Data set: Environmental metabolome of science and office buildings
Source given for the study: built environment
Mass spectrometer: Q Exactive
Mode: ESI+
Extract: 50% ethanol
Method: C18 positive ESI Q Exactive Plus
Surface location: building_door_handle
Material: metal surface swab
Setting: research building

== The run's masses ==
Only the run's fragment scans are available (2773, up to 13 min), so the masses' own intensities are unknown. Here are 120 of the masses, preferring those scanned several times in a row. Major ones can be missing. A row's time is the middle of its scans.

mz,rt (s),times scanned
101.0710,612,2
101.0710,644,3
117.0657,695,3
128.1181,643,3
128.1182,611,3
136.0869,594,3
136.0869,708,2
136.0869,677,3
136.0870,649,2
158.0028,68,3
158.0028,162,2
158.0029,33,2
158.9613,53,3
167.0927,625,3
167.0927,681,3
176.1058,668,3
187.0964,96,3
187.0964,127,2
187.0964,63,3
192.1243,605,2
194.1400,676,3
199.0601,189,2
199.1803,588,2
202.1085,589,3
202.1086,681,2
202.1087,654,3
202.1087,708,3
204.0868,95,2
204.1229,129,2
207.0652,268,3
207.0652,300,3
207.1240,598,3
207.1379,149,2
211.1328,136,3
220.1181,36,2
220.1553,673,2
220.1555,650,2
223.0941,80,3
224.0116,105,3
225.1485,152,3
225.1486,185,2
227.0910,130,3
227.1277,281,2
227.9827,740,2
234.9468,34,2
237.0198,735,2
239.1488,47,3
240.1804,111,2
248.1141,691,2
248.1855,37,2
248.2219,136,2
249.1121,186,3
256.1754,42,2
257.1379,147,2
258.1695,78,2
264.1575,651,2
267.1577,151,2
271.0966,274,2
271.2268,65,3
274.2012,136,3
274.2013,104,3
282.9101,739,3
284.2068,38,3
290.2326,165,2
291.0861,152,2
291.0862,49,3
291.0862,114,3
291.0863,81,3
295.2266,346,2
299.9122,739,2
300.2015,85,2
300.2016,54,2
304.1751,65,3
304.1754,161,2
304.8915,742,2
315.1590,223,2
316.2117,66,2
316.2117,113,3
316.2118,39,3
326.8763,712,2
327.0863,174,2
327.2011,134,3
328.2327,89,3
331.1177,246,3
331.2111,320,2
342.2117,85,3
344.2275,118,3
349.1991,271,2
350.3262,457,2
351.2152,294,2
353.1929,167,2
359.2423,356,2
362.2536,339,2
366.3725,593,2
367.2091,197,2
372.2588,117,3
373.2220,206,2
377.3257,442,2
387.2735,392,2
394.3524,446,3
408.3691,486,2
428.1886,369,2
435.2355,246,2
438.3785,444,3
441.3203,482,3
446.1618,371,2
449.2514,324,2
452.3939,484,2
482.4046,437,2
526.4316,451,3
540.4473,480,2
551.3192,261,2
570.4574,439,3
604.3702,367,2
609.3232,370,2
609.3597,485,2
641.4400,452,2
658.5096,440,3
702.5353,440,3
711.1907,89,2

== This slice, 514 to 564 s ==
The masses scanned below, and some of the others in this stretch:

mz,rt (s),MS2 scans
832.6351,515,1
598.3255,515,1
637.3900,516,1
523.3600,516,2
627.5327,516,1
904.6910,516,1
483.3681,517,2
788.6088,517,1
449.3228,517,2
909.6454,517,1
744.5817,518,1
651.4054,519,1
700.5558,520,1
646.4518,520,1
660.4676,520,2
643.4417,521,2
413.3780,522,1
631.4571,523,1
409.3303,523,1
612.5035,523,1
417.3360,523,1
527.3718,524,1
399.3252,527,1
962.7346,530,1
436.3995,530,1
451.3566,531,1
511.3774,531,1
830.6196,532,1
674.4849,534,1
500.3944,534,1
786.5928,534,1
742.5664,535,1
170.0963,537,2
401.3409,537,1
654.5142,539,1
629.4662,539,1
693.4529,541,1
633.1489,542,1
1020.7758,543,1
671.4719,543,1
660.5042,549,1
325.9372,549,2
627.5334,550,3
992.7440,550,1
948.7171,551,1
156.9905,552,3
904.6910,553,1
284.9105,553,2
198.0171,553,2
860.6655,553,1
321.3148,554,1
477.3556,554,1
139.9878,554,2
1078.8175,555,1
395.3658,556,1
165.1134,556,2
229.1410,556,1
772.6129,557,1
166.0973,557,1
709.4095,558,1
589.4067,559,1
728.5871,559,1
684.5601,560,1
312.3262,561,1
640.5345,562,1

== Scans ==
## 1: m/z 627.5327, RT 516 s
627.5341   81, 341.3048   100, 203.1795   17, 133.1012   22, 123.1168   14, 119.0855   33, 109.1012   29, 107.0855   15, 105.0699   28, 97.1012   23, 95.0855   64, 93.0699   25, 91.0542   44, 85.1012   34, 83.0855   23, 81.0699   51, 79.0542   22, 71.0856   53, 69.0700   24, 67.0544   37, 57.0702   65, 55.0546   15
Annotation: Ion formula probably C41H71O4+.
Peak assignments:
  55.0546 C4H7+
  57.0702 C4H9+
  67.0544 C5H7+
  69.0700 C5H9+
  71.0856 C5H11+
  79.0542 C6H7+
  81.0699 C6H9+
  83.0855 C6H11+
  85.1012 C6H13+
  91.0542 C7H7+
  93.0699 C7H9+
  95.0855 C7H11+
  97.1012 C7H13+
  105.0699 C8H9+
  107.0855 C8H11+
  109.1012 C8H13+
  119.0855 C9H11+
  123.1168 C9H15+
  133.1012 C10H13+
  203.1795 C15H23+
  341.3048 C21H41O3+
  627.5341 C41H71O4+ (precursor)

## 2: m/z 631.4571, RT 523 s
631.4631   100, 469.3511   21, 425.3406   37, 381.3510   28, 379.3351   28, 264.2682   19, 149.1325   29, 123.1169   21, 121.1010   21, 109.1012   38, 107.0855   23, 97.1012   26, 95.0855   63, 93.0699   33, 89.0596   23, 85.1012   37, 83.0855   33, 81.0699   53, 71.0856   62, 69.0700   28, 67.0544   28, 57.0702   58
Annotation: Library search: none. Candidate ion formulas, none certain: C38H63O7+, score 0.84. The first would be C38H62O7 as [M+H]+. If C38H63O7+: fragment formulas: 469.3511 C27H49O6+, 425.3406 C29H45O2+, 381.3510 C28H45+, 379.3351 C28H43+, 149.1325 C11H17+, 123.1169 C9H15+, 121.1010 C9H13+, 109.1012 C8H13+, 107.0855 C8H11+, 97.1012 C7H13+, 95.0855 C7H11+, 93.0699 C7H9+, 85.1012 C6H13+, 83.0855 C6H11+, 81.0699 C6H9+, 71.0856 C5H11+, 69.0700 C5H9+, 67.0544 C5H7+, 57.0702 C4H9+.

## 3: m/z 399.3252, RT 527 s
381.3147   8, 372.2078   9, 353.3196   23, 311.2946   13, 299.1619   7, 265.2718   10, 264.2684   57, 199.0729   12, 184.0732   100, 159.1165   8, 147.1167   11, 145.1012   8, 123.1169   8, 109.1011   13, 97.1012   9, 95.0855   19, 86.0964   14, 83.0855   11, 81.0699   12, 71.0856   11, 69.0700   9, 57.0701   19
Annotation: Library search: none. No confident formula. Neutral losses: CH2O2 to 353.3196. Fragments with one fitting formula: 159.1165 C12H15+, 147.1167 C11H15+, 145.1012 C11H13+, 123.1169 C9H15+, 109.1011 C8H13+, 97.1012 C7H13+, 95.0855 C7H11+, 86.0964 C5H12N+, 83.0855 C6H11+, 81.0699 C6H9+, 71.0856 C5H11+, 69.0700 C5H9+, 57.0701 C4H9+.

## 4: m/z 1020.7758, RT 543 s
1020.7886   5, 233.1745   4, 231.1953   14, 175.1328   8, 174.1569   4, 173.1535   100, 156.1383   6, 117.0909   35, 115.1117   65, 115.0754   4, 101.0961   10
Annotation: Ion formula probably C52H110NO17+.
Peak assignments:
  101.0961 C6H13O+
  115.0754 C6H11O2+
  115.1117 C7H15O+
  117.0909 C6H13O2+
  156.1383 C9H18NO+
  173.1535 C10H21O2+
  175.1328 C9H19O3+
  231.1953 C13H27O3+
  233.1745 C12H25O4+
  1020.7886 C52H110NO17+ (precursor)
Structure candidates for C52H106O17 [M+NH4]+, most likely first:
  CCCCOCC(C)OCC(C)OCC(C)OCC(C)OCC(C)OCC(C)OCC(C)OCC(C)OCC(C)OCC(C)OCC(C)OCC(C)OCC(C)OCC(C)OCC(C)OCC(C)O: 0.48
  other: 0.52

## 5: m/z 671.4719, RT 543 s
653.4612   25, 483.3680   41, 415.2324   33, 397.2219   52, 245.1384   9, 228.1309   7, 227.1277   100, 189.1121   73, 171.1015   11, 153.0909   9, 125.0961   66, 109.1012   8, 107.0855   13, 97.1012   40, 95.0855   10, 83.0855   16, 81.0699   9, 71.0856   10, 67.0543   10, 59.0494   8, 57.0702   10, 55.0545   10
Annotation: Ion formula probably C37H67O10+.
Peak assignments:
  55.0545 C4H7+
  57.0702 C4H9+
  59.0494 C3H7O+
  67.0543 C5H7+
  71.0856 C5H11+
  81.0699 C6H9+
  83.0855 C6H11+
  95.0855 C7H11+
  97.1012 C7H13+
  107.0855 C8H11+
  109.1012 C8H13+
  125.0961 C8H13O+
  153.0909 C9H13O2+
  171.1015 C9H15O3+
  189.1121 C9H17O4+
  227.1277 C12H19O4+
  245.1384 C12H21O5+
  397.2219 C21H33O7+
  415.2324 C21H35O8+
  483.3680 C28H51O6+
  653.4612 C37H65O9+ loss of H2O

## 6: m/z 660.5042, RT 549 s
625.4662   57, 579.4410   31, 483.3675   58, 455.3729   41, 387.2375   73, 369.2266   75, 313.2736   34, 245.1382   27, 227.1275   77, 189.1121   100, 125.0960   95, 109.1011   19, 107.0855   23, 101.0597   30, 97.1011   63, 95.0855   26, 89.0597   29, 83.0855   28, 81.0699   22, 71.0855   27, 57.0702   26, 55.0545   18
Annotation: Ion formula probably C36H70NO9+.
Peak assignments:
  55.0545 C4H7+
  57.0702 C4H9+
  71.0855 C5H11+
  81.0699 C6H9+
  83.0855 C6H11+
  95.0855 C7H11+
  97.1011 C7H13+
  101.0597 C5H9O2+
  107.0855 C8H11+
  109.1011 C8H13+
  125.0960 C8H13O+
  189.1121 C9H17O4+
  227.1275 C12H19O4+
  245.1382 C12H21O5+
  313.2736 C19H37O3+
  387.2375 C20H35O7+
  455.3729 C27H51O5+
  483.3675 C28H51O6+
  625.4662 C36H65O8+ loss of H2O + NH3

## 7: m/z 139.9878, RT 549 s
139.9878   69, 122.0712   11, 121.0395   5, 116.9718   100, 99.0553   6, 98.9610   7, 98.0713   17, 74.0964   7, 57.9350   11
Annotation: Likely inorganic or metal-containing ion. This scan alone may not settle the call.

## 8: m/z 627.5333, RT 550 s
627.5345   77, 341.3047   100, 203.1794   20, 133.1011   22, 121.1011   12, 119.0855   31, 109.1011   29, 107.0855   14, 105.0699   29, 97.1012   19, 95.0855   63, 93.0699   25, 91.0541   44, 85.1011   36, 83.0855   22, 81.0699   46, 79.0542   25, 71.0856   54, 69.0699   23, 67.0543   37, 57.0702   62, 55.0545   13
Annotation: Ion formula probably C41H71O4+.
Peak assignments:
  55.0545 C4H7+
  57.0702 C4H9+
  67.0543 C5H7+
  69.0699 C5H9+
  71.0856 C5H11+
  79.0542 C6H7+
  81.0699 C6H9+
  83.0855 C6H11+
  85.1011 C6H13+
  91.0541 C7H7+
  93.0699 C7H9+
  95.0855 C7H11+
  97.1012 C7H13+
  105.0699 C8H9+
  107.0855 C8H11+
  109.1011 C8H13+
  119.0855 C9H11+
  121.1011 C9H13+
  133.1011 C10H13+
  203.1794 C15H23+
  341.3047 C21H41O3+
  627.5345 C41H71O4+ (precursor)

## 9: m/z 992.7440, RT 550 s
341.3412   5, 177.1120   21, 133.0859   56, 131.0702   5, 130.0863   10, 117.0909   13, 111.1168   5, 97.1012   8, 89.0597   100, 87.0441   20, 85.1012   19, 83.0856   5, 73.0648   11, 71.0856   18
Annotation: [M+NH4]+ of C50H102O17; a weak lead is CCCCCCCCCCCCCCCCCCOCCOCCOCCOCCOCCOCCOCCOCCOCCOCCOCCOCCOCCOCCOCCOCCO or something close to it.
Peak assignments:
  71.0856 C5H11+
  73.0648 C4H9O+
  83.0856 C6H11+
  85.1012 C6H13+
  87.0441 C4H7O2+
  89.0597 C4H9O2+
  97.1012 C7H13+
  111.1168 C8H15+
  117.0909 C6H13O2+
  131.0702 C6H11O3+
  133.0859 C6H13O3+
  177.1120 C8H17O4+
  341.3412 C22H45O2+

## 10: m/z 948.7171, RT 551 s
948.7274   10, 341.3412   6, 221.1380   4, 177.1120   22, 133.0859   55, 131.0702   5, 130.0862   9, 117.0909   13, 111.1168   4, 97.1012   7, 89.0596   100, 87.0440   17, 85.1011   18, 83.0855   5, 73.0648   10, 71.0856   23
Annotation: Likely formula C48H98O16 ([M+NH4]+, ion C48H102NO16+).
Peak assignments:
  71.0856 C5H11+
  73.0648 C4H9O+
  83.0855 C6H11+
  85.1011 C6H13+
  87.0440 C4H7O2+
  89.0596 C4H9O2+
  97.1012 C7H13+
  111.1168 C8H15+
  117.0909 C6H13O2+
  131.0702 C6H11O3+
  133.0859 C6H13O3+
  177.1120 C8H17O4+
  221.1380 C10H21O5+
  341.3412 C22H45O2+
  948.7274 C48H102NO16+ (precursor)
Structure candidates for C48H98O16 [M+NH4]+, most likely first:
  CCCCCCCCCCCCCCCCCCOCCOCCOCCOCCOCCOCCOCCOCCOCCOCCOCCOCCOCCOCCOCCO: 0.48
  other: 0.52

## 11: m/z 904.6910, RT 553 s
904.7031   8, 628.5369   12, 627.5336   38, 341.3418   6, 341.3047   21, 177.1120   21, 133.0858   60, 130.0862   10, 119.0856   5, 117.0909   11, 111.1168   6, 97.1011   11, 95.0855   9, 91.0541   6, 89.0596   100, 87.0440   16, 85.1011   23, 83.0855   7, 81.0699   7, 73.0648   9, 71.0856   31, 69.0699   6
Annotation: [M+NH4]+ of C46H94O15; a weak lead is CCCCCCCCCCCCCCCCCCOCCOCCOCCOCCOCCOCCOCCOCCOCCOCCOCCOCCOCCOCCO or something close to it.
Peak assignments:
  69.0699 C5H9+
  71.0856 C5H11+
  73.0648 C4H9O+
  81.0699 C6H9+
  83.0855 C6H11+
  85.1011 C6H13+
  87.0440 C4H7O2+
  89.0596 C4H9O2+
  91.0541 C7H7+
  95.0855 C7H11+
  97.1011 C7H13+
  111.1168 C8H15+
  117.0909 C6H13O2+
  119.0856 C9H11+
  133.0858 C6H13O3+
  177.1120 C8H17O4+
  341.3047 C21H41O3+
  341.3418 C22H45O2+
  904.7031 C46H98NO15+ (precursor)

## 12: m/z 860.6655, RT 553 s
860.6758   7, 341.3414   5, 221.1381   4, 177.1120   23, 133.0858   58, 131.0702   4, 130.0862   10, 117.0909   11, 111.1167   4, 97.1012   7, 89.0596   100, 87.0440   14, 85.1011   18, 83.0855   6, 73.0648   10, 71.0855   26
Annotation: [M+NH4]+ of C44H90O14; a weak lead is CCCCCCCCCCCCCCCCCCOCCOCCOCCOCCOCCOCCOCCOCCOCCOCCOCCOCCOCCO or something close to it. Likely class: Organooxygen compounds.
Peak assignments:
  71.0855 C5H11+
  73.0648 C4H9O+
  83.0855 C6H11+
  85.1011 C6H13+
  87.0440 C4H7O2+
  89.0596 C4H9O2+
  97.1012 C7H13+
  111.1167 C8H15+
  117.0909 C6H13O2+
  131.0702 C6H11O3+
  133.0858 C6H13O3+
  177.1120 C8H17O4+
  221.1381 C10H21O5+
  341.3414 C22H45O2+
  860.6758 C44H94NO14+ (precursor)

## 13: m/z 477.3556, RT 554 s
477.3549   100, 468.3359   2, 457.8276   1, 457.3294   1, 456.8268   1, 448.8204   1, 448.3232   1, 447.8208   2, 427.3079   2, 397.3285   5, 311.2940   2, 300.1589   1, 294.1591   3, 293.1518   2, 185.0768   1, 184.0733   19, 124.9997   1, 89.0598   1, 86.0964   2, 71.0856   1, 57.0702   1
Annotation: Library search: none. No confident formula. Fragments with one fitting formula: 89.0598 C4H9O2+, 86.0964 C5H12N+, 71.0856 C5H11+, 57.0702 C4H9+.

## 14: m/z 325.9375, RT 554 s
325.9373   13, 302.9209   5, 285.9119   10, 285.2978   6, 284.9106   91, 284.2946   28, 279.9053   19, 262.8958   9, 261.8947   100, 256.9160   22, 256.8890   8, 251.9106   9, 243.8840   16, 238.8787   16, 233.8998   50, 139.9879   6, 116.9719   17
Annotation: Likely inorganic or metal-containing ion.

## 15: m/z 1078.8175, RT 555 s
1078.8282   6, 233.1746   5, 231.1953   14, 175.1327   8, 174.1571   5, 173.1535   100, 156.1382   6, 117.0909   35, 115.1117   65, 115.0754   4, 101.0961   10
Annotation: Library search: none. No confident formula. Fragments with one fitting formula: 173.1535 C10H21O2+, 156.1382 C9H18NO+, 117.0909 C6H13O2+, 115.1117 C7H15O+, 101.0961 C6H13O+.

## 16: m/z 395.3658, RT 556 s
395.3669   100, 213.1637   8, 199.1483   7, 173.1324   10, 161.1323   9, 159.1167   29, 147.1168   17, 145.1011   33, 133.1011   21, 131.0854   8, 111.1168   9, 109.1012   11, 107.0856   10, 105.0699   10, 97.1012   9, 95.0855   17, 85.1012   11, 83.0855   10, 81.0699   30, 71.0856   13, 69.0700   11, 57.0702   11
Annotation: Likely formula C29H50O2 ([M+H-2H2O]+, ion C29H47+). Likely class: Steroids and steroid derivatives.
Peak assignments:
  57.0702 C4H9+
  69.0700 C5H9+
  71.0856 C5H11+
  81.0699 C6H9+
  83.0855 C6H11+
  85.1012 C6H13+
  95.0855 C7H11+
  97.1012 C7H13+
  105.0699 C8H9+
  107.0856 C8H11+
  109.1012 C8H13+
  111.1168 C8H15+
  131.0854 C10H11+
  133.1011 C10H13+
  145.1011 C11H13+
  147.1168 C11H15+
  159.1167 C12H15+
  161.1323 C12H17+
  173.1324 C13H17+
  199.1483 C15H19+
  213.1637 C16H21+
  395.3669 C29H47+ (precursor)

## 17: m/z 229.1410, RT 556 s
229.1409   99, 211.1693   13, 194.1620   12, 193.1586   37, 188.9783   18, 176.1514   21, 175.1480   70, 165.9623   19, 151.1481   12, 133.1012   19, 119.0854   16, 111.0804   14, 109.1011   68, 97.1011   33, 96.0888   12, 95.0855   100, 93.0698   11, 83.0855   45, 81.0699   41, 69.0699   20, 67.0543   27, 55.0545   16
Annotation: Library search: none. No confident formula.

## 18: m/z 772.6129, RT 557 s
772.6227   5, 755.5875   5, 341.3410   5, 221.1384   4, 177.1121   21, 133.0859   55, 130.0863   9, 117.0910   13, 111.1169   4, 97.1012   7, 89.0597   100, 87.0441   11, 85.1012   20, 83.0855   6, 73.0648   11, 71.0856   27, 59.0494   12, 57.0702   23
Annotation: [M+NH4]+ of C40H82O12; a weak lead is CCCCCCCCCCCCCCCCCCOCCOCCOCCOCCOCCOCCOCCOCCOCCOCCOCCO or something close to it. Likely class: Organooxygen compounds.
Peak assignments:
  57.0702 C4H9+
  59.0494 C3H7O+
  71.0856 C5H11+
  73.0648 C4H9O+
  83.0855 C6H11+
  85.1012 C6H13+
  87.0441 C4H7O2+
  89.0597 C4H9O2+
  97.1012 C7H13+
  111.1169 C8H15+
  117.0910 C6H13O2+
  133.0859 C6H13O3+
  177.1121 C8H17O4+
  221.1384 C10H21O5+
  341.3410 C22H45O2+
  755.5875 C40H83O12+ loss of NH3
  772.6227 C40H86NO12+ (precursor)

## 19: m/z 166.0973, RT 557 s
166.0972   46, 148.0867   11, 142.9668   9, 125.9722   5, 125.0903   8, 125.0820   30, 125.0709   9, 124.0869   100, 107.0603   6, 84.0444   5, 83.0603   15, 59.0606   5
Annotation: Likely formula C8H11N3O ([M+H]+, ion C8H12N3O+).
Peak assignments:
  59.0606 C2H7N2+
  83.0603 C4H7N2+ loss of C4H5NO
  84.0444 C4H6NO+ loss of C4H6N2
  107.0603 C6H7N2+ loss of C2H5NO
  124.0869 C6H10N3+ loss of C2H2O
  125.0709 C6H9N2O+ loss of C2H3N
  148.0867 C8H10N3+ loss of H2O
  166.0972 C8H12N3O+ (precursor)
Structure candidates for C8H11N3O [M+H]+, most likely first:
  N-(2,5-dimethylpyrimidin-4-yl)acetamide, CC(=O)Nc1nc(C)ncc1C (in silico): 0.09
  CC(=O)Nc1cnc(C)nc1C (in silico): 0.04
  CC(=O)Nc1nc(C)cnc1C (in silico): 0.04
  other: 0.83

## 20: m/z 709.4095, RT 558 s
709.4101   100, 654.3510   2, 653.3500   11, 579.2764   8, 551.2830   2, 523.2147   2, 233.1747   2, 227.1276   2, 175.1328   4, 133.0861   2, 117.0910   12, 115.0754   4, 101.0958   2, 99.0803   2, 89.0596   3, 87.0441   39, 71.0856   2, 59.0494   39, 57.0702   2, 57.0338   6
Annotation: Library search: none. No confident formula. Fragments with one fitting formula: 133.0861 C6H13O3+, 117.0910 C6H13O2+, 115.0754 C6H11O2+, 99.0803 C6H11O+, 89.0596 C4H9O2+, 87.0441 C4H7O2+, 71.0856 C5H11+, 59.0494 C3H7O+, 57.0702 C4H9+, 57.0338 C3H5O+.

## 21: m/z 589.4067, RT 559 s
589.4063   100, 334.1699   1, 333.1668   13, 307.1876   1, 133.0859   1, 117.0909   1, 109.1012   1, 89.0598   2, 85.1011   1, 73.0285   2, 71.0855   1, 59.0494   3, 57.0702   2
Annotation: Ion formula probably C33H58NaO7+. This ion alone may not settle the call.
Peak assignments:
  57.0702 C4H9+
  59.0494 C3H7O+
  71.0855 C5H11+
  73.0285 C3H5O2+
  85.1011 C6H13+
  109.1012 C8H13+
  117.0909 C6H13O2+
  307.1876 C16H28NaO4+
  333.1668 C17H26NaO5+
  589.4063 C33H58NaO7+ (precursor)

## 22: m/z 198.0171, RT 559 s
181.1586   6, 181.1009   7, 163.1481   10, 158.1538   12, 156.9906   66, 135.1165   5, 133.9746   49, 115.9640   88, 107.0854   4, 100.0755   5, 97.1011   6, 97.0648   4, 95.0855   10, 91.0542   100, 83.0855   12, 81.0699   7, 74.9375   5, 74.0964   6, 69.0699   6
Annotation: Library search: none. No confident formula.

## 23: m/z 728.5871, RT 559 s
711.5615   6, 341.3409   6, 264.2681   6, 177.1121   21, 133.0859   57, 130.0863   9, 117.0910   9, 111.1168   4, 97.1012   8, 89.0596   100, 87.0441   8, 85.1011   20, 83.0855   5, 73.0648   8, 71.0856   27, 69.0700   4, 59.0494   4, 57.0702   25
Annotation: [M+NH4]+ of C38H78O11; a weak lead is CCCCCCCCCCCCCCCCCCOCCOCCOCCOCCOCCOCCOCCOCCOCCOCCO or something close to it. Likely class: Organooxygen compounds.
Peak assignments:
  57.0702 C4H9+
  59.0494 C3H7O+
  69.0700 C5H9+
  71.0856 C5H11+
  73.0648 C4H9O+
  83.0855 C6H11+
  85.1011 C6H13+
  87.0441 C4H7O2+
  97.1012 C7H13+
  111.1168 C8H15+
  117.0910 C6H13O2+
  264.2681 C18H34N+
  341.3409 C22H45O2+
  711.5615 C38H79O11+ loss of NH3

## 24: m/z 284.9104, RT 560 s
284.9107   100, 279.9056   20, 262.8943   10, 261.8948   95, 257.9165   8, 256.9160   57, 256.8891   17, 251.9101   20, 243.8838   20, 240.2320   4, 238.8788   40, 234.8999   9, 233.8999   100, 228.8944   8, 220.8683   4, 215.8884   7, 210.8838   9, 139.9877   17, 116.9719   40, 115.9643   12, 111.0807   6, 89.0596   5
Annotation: Likely inorganic or metal-containing ion.

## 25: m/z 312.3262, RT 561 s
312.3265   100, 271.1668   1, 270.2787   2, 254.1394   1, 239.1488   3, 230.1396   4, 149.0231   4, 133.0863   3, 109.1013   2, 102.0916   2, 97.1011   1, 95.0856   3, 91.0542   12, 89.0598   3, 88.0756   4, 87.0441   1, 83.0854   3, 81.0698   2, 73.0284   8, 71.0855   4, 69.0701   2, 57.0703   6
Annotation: The ion is C20H42NO+. May be an in-source fragment.

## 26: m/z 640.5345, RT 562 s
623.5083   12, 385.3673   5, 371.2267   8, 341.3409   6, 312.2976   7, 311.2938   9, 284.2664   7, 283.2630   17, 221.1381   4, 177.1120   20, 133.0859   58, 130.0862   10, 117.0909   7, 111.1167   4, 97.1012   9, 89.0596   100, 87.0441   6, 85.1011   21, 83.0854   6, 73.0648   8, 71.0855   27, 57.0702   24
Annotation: [M+NH4]+ of C34H70O9; a weak lead is CCCCCCCCCCCCCCCCCCOCCOCCOCCOCCOCCOCCOCCOCCO or something close to it. Likely class: Organooxygen compounds.
Peak assignments:
  57.0702 C4H9+
  71.0855 C5H11+
  73.0648 C4H9O+
  83.0854 C6H11+
  85.1011 C6H13+
  87.0441 C4H7O2+
  97.1012 C7H13+
  111.1167 C8H15+
  117.0909 C6H13O2+
  283.2630 C18H35O2+
  311.2938 C20H39O2+
  341.3409 C22H45O2+
  371.2267 C16H35O9+
  623.5083 C34H71O9+ loss of NH3

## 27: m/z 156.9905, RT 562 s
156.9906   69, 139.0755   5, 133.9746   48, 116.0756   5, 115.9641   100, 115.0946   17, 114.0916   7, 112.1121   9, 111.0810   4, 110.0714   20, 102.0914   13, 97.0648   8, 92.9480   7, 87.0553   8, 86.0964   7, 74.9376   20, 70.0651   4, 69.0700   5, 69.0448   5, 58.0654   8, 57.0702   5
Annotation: Likely inorganic or metal-containing ion. This scan alone may not settle the call.

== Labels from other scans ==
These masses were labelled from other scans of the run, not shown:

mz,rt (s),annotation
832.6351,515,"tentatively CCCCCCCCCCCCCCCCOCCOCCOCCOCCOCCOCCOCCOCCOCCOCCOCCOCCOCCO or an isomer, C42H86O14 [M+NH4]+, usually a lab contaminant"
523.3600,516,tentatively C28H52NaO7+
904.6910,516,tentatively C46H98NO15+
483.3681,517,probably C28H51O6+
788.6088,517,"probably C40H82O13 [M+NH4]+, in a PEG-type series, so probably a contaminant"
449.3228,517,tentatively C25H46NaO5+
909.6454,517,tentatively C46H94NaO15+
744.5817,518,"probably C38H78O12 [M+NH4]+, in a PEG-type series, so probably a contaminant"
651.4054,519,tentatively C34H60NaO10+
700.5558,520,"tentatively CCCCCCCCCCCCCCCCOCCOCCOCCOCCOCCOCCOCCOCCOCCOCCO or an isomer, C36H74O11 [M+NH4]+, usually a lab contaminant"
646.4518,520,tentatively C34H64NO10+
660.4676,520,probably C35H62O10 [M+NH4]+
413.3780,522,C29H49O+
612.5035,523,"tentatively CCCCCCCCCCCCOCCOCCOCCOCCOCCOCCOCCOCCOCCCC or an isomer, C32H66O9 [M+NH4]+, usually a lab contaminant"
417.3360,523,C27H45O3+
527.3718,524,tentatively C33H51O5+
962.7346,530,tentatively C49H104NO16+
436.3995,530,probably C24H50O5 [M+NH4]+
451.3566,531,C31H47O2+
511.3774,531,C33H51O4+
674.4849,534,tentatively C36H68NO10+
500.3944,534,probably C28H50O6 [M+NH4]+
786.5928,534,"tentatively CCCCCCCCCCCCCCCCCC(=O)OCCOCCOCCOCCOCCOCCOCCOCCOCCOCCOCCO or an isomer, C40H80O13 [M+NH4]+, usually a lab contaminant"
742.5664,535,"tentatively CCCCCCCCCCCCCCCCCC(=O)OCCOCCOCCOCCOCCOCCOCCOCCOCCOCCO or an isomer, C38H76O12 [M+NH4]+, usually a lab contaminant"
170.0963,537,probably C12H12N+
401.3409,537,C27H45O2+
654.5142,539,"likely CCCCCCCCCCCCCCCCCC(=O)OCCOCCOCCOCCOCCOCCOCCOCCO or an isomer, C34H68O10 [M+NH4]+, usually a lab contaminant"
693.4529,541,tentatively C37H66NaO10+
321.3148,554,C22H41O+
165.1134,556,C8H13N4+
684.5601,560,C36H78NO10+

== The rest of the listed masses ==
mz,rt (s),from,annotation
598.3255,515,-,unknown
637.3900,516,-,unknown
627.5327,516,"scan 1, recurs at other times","tentatively C41H71O4+ (perhaps background, or a peak's tail)"
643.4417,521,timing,probably [M+H]+ of the molecule that gives 660.4676 (C35H62O10)
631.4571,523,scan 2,unknown
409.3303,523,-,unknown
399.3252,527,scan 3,unknown
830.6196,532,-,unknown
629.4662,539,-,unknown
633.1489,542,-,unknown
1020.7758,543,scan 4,tentatively C52H110NO17+
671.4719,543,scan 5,tentatively C37H67O10+
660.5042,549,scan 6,tentatively C36H70NO9+
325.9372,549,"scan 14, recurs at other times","probably an inorganic or metal-containing ion (perhaps background, or a peak's tail)"
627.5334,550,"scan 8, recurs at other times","tentatively C41H71O4+ (perhaps background, or a peak's tail)"
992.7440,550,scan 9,"tentatively CCCCCCCCCCCCCCCCCCOCCOCCOCCOCCOCCOCCOCCOCCOCCOCCOCCOCCOCCOCCOCCOCCO or an isomer, C50H102O17 [M+NH4]+, usually a lab contaminant"
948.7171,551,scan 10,probably C48H98O16 [M+NH4]+
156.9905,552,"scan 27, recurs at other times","probably an inorganic or metal-containing ion (perhaps background, or a peak's tail)"
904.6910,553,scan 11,"tentatively CCCCCCCCCCCCCCCCCCOCCOCCOCCOCCOCCOCCOCCOCCOCCOCCOCCOCCOCCOCCO or an isomer, C46H94O15 [M+NH4]+, usually a lab contaminant"
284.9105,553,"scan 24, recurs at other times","probably an inorganic or metal-containing ion (perhaps background, or a peak's tail)"
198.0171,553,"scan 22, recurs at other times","unknown (perhaps background, or a peak's tail)"
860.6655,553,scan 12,"tentatively CCCCCCCCCCCCCCCCCCOCCOCCOCCOCCOCCOCCOCCOCCOCCOCCOCCOCCOCCO or an isomer, C44H90O14 [M+NH4]+, usually a lab contaminant"
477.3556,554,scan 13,unknown
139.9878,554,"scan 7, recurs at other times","probably an inorganic or metal-containing ion (perhaps background, or a peak's tail)"
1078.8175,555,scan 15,unknown
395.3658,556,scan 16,probably C29H50O2 [M+H-2H2O]+
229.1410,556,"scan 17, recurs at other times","unknown (perhaps background, or a peak's tail)"
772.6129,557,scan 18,"tentatively CCCCCCCCCCCCCCCCCCOCCOCCOCCOCCOCCOCCOCCOCCOCCOCCOCCO or an isomer, C40H82O12 [M+NH4]+, usually a lab contaminant"
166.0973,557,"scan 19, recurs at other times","probably C8H11N3O [M+H]+ (perhaps background, or a peak's tail)"
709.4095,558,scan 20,unknown
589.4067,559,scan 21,tentatively C33H58NaO7+
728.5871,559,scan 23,"tentatively CCCCCCCCCCCCCCCCCCOCCOCCOCCOCCOCCOCCOCCOCCOCCOCCO or an isomer, C38H78O11 [M+NH4]+, usually a lab contaminant"
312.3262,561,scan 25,probably C20H42NO+
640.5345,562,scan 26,"tentatively CCCCCCCCCCCCCCCCCCOCCOCCOCCOCCOCCOCCOCCOCCO or an isomer, C34H70O9 [M+NH4]+, usually a lab contaminant"

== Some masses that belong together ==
- At 520 s, 2 masses probably come from one molecule, C35H62O10: 660.4676 [M+NH4]+ and 643.4417 [M+H]+.